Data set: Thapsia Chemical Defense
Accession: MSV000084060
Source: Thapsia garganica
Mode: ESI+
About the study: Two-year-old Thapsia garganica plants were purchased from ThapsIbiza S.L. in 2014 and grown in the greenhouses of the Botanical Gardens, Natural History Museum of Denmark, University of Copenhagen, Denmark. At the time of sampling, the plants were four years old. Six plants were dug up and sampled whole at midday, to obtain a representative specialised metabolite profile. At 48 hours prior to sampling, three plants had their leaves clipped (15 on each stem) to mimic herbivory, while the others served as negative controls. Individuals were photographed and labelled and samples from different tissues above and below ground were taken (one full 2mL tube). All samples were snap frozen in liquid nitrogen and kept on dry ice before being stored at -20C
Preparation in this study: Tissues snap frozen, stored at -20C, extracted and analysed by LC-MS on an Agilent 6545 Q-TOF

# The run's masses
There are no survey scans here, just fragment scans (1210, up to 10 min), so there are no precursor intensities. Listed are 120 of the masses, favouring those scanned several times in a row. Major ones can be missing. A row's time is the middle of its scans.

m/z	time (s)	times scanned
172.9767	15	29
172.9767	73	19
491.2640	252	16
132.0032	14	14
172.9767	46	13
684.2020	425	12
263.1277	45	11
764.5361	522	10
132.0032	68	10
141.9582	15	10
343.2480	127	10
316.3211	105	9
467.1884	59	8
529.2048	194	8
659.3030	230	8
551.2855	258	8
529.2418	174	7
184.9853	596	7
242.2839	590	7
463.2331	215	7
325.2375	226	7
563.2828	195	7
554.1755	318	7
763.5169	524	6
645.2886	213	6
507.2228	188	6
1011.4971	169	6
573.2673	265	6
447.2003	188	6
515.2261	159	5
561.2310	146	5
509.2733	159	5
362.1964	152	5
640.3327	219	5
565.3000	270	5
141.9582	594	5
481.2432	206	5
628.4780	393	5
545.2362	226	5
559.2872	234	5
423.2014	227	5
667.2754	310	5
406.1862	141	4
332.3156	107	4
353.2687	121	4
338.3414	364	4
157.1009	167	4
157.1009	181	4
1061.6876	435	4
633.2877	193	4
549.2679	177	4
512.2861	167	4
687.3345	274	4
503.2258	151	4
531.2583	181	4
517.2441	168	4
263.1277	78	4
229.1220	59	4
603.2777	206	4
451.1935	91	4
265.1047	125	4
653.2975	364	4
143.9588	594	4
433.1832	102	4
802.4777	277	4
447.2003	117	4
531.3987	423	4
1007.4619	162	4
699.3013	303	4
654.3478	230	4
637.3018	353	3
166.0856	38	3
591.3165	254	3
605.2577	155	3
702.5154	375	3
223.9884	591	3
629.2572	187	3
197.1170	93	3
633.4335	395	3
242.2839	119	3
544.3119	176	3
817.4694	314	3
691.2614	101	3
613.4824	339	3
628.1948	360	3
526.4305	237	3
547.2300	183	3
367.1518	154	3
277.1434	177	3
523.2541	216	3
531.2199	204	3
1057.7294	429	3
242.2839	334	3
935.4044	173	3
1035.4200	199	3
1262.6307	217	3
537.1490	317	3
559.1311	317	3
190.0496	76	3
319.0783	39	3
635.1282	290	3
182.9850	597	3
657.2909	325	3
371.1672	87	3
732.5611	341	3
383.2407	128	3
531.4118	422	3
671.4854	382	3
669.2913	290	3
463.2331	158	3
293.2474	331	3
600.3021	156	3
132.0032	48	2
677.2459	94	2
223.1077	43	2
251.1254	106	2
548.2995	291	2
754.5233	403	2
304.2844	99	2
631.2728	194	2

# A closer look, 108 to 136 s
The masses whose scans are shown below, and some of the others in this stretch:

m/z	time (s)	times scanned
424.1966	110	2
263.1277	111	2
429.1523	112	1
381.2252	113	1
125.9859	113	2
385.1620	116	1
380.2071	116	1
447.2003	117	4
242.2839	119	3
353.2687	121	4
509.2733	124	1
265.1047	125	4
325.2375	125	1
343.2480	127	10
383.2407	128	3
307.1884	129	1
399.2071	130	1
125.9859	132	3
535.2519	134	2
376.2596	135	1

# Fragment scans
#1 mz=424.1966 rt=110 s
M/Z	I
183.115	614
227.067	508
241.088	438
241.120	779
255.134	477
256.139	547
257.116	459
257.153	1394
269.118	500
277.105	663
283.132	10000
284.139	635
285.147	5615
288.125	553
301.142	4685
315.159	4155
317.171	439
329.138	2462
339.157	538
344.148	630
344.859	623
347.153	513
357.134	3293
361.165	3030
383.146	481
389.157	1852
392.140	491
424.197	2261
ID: Reads as metal adduct ion. (p = 0.78)

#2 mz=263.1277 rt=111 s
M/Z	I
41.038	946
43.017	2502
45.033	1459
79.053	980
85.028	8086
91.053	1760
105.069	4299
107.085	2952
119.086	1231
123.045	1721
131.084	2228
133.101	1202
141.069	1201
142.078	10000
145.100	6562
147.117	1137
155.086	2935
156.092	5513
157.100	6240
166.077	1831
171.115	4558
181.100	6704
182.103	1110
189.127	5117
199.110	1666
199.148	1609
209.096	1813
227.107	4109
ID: Assigned ions: 181.100 C14H13+, 85.028 C4H5O2+. Ion C15H19O4+, likely [M+H]+ of C15H18O4; structure open. (p = 0.94)

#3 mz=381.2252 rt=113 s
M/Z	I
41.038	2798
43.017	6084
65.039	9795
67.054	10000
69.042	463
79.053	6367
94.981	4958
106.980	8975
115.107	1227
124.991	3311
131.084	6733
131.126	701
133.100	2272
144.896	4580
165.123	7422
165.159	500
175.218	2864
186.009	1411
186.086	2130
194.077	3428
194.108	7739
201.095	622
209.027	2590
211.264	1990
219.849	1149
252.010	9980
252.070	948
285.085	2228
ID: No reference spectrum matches. No confident formula. Fragments with one fitting formula: 67.054 C5H7+, 65.039 C5H5+, 43.017 C2H3O+, 41.038 C3H5+.

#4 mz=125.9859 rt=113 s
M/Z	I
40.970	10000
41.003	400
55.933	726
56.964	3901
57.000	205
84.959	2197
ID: Reads as inorganic or metal-containing ion. (p = 0.80)

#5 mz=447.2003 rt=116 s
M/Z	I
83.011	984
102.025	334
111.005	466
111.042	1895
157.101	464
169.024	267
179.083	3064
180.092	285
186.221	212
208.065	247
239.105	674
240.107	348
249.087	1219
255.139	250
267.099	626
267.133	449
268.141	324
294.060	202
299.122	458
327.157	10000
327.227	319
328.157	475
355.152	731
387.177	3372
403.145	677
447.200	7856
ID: Tentative composition C24H31O8+. This scan alone may not settle the call. (p = 0.83)

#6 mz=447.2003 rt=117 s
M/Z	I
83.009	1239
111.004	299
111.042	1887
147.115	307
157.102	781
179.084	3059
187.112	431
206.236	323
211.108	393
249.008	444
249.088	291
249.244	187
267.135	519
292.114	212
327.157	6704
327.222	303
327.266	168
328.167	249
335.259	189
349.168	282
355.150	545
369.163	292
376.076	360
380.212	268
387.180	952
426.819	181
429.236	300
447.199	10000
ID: Tentative composition C24H31O8+. This scan alone may not settle the call. (p = 0.83)

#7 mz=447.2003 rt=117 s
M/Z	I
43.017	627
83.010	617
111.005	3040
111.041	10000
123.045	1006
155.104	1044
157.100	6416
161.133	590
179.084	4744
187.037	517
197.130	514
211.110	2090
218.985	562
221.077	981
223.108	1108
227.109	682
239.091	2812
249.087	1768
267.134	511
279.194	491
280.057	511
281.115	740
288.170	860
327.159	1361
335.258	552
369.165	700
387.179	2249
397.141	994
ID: Tentative composition C24H31O8+. This scan alone may not settle the call. (p = 0.82)

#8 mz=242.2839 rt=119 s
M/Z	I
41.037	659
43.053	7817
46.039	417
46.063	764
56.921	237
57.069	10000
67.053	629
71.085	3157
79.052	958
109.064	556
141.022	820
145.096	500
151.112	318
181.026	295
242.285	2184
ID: Assigned ions: 71.085 C5H11+, 57.069 C4H9+, 43.053 C3H7+. Ion formula C16H36N+; adduct and structure open. (p = 1.00) Class: Organonitrogen compounds.

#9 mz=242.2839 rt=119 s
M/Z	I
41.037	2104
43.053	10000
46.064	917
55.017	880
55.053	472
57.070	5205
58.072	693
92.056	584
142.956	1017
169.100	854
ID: Ion formula C16H36N+; adduct and structure open. (p = 0.98) Class: Organonitrogen compounds. This scan alone may not settle the call.

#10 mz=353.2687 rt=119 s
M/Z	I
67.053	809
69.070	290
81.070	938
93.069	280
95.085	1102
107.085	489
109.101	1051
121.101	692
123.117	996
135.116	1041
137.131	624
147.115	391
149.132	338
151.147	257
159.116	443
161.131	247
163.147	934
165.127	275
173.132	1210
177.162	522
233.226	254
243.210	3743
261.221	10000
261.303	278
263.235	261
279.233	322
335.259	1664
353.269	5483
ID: Fragments: 335.259 C21H35O3+, 261.221 C18H29O+, 243.210 C18H27+, 173.132 C13H17+. Tentatively the lipid MG 18:3 (C21H36O4, [M+H]+). (p = 0.55)

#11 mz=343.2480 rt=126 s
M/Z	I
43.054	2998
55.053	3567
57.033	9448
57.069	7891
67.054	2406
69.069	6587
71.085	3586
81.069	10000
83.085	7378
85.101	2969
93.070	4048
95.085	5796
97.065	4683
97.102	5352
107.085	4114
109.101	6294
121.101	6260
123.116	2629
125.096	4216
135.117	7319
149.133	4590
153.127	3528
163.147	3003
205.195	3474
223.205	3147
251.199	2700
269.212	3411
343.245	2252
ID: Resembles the [M+H-H2O]+ spectrum of MG 16:1 (m/z 311.2581); the precursor differs by +O2. Ion formula C19H35O5+. Suggests two more oxygens. The formula is firmer than the structure.

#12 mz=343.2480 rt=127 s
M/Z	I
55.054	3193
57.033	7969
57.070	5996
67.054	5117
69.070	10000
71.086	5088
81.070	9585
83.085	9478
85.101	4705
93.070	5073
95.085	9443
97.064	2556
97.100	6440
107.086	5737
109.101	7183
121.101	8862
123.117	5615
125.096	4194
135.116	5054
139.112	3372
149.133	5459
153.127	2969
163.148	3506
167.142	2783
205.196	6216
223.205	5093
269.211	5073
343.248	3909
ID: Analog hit: MG 16:1 | [M+H-H2O]+ | delta +31.9898 | +O2. Ion formula C19H35O5+. Reads as two more oxygens. Treat the relationship as a lead only.

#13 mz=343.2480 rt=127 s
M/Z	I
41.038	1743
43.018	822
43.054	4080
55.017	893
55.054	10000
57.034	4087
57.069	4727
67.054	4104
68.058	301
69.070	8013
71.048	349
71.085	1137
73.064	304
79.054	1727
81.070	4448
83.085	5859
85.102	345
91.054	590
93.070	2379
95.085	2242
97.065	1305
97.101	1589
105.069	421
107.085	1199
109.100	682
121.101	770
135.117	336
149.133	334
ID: Ion C19H35O5+, likely [M+H]+ of C19H34O5; structure open. This scan alone may not settle the call. (p = 0.83)

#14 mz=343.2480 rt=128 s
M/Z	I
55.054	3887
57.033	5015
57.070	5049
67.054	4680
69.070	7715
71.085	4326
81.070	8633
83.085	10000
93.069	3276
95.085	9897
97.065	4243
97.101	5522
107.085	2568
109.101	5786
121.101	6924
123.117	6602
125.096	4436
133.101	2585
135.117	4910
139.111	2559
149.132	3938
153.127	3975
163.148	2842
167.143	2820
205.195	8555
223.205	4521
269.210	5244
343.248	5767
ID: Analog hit: MG 16:1 | [M+H-H2O]+ | delta +31.9898 | +O2. Ion formula C19H35O5+. Reads as two more oxygens. The scaffold is a hypothesis.

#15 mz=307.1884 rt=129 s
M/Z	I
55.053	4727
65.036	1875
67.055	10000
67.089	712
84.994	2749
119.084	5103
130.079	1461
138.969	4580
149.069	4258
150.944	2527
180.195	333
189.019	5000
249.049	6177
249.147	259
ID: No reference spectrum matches. No confident formula. Fragments with one fitting formula: 67.055 C5H7+, 55.053 C4H7+.

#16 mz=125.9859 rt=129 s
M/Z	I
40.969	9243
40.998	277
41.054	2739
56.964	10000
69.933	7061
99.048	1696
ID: Reads as inorganic or metal-containing ion. This scan alone may not settle the call. (p = 0.59)

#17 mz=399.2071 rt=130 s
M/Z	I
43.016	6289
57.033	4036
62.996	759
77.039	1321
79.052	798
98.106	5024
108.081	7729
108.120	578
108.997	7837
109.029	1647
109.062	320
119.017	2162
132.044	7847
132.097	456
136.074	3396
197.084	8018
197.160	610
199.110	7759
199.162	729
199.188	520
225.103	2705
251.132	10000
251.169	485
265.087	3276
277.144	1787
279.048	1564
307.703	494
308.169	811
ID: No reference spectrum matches. No confident formula. Fragments with one fitting formula: 109.029 C6H5O2+, 108.081 C7H10N+, 77.039 C6H5+, 57.033 C3H5O+.

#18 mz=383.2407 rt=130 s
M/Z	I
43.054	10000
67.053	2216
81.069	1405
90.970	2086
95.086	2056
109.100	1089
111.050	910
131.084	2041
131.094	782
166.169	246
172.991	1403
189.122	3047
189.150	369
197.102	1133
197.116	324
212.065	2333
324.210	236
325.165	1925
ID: Tentatively the lipid MG 16:1;O2 (C19H36O6, [M+Na]+). This ion alone may not settle the call. (p = 0.53)

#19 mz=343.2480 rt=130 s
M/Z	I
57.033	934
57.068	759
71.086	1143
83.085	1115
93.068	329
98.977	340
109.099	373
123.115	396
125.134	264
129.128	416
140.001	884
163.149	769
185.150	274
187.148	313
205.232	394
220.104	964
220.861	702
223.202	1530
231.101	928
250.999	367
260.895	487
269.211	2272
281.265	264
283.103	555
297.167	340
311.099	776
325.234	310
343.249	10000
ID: Tentative composition C19H35O5+.

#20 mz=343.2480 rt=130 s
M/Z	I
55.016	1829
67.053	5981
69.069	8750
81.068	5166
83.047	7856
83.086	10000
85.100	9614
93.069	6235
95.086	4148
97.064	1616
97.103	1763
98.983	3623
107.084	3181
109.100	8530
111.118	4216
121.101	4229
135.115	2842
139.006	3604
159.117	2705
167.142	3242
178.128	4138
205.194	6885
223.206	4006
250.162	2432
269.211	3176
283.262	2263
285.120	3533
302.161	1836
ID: Ion C19H35O5+, likely [M+H]+ of C19H34O5; structure open. This scan alone may not settle the call. (p = 0.83)

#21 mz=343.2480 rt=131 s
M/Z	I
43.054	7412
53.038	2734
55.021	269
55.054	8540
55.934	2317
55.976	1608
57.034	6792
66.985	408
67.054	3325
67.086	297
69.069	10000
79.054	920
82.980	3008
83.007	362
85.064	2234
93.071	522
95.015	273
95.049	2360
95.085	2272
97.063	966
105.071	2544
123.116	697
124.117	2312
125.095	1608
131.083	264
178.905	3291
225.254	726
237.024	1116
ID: Fragment formulas: 69.069 C5H9+, 55.054 C4H7+, 43.054 C3H7+. Tentative composition C19H35O5+. (p = 0.60)

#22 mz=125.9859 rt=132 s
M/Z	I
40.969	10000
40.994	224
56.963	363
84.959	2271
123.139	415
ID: Reads as inorganic or metal-containing ion. (p = 0.80)

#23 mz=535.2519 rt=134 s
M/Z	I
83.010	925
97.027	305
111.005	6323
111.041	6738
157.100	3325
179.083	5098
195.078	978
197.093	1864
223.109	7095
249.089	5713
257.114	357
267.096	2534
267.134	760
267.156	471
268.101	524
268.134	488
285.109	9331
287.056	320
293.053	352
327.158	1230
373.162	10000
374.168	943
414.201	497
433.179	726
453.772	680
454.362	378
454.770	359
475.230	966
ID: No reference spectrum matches. Ranked ion formulas (unconfirmed): C26H40NaO10+ 0.15. Fragments with one fitting formula: 157.100 C12H13+.

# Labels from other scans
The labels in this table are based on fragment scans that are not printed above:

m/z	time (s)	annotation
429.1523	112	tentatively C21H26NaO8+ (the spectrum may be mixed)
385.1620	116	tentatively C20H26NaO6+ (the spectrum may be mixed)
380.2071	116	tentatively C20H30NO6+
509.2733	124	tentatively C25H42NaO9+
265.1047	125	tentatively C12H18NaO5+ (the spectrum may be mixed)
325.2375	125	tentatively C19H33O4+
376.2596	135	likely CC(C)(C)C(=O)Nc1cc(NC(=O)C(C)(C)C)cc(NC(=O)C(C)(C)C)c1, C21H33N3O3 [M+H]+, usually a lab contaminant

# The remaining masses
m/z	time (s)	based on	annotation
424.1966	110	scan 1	probably a metal adduct ion
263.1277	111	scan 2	probably C15H18O4 [M+H]+
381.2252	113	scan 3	no label
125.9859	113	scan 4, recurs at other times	probably an inorganic or metal-containing ion (perhaps background, or a peak's tail)
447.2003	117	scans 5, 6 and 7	tentatively C24H31O8+
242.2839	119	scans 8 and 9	C16H36N+
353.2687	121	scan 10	tentatively MG 18:3, C21H36O4 [M+H]+
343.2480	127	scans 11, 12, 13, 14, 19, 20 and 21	probably C19H34O5 [M+H]+
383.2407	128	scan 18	tentatively MG 16:1;O2, C19H36O6 [M+Na]+
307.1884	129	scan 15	no label
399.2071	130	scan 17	no label
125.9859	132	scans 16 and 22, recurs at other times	probably an inorganic or metal-containing ion (perhaps background, or a peak's tail)
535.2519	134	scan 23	no label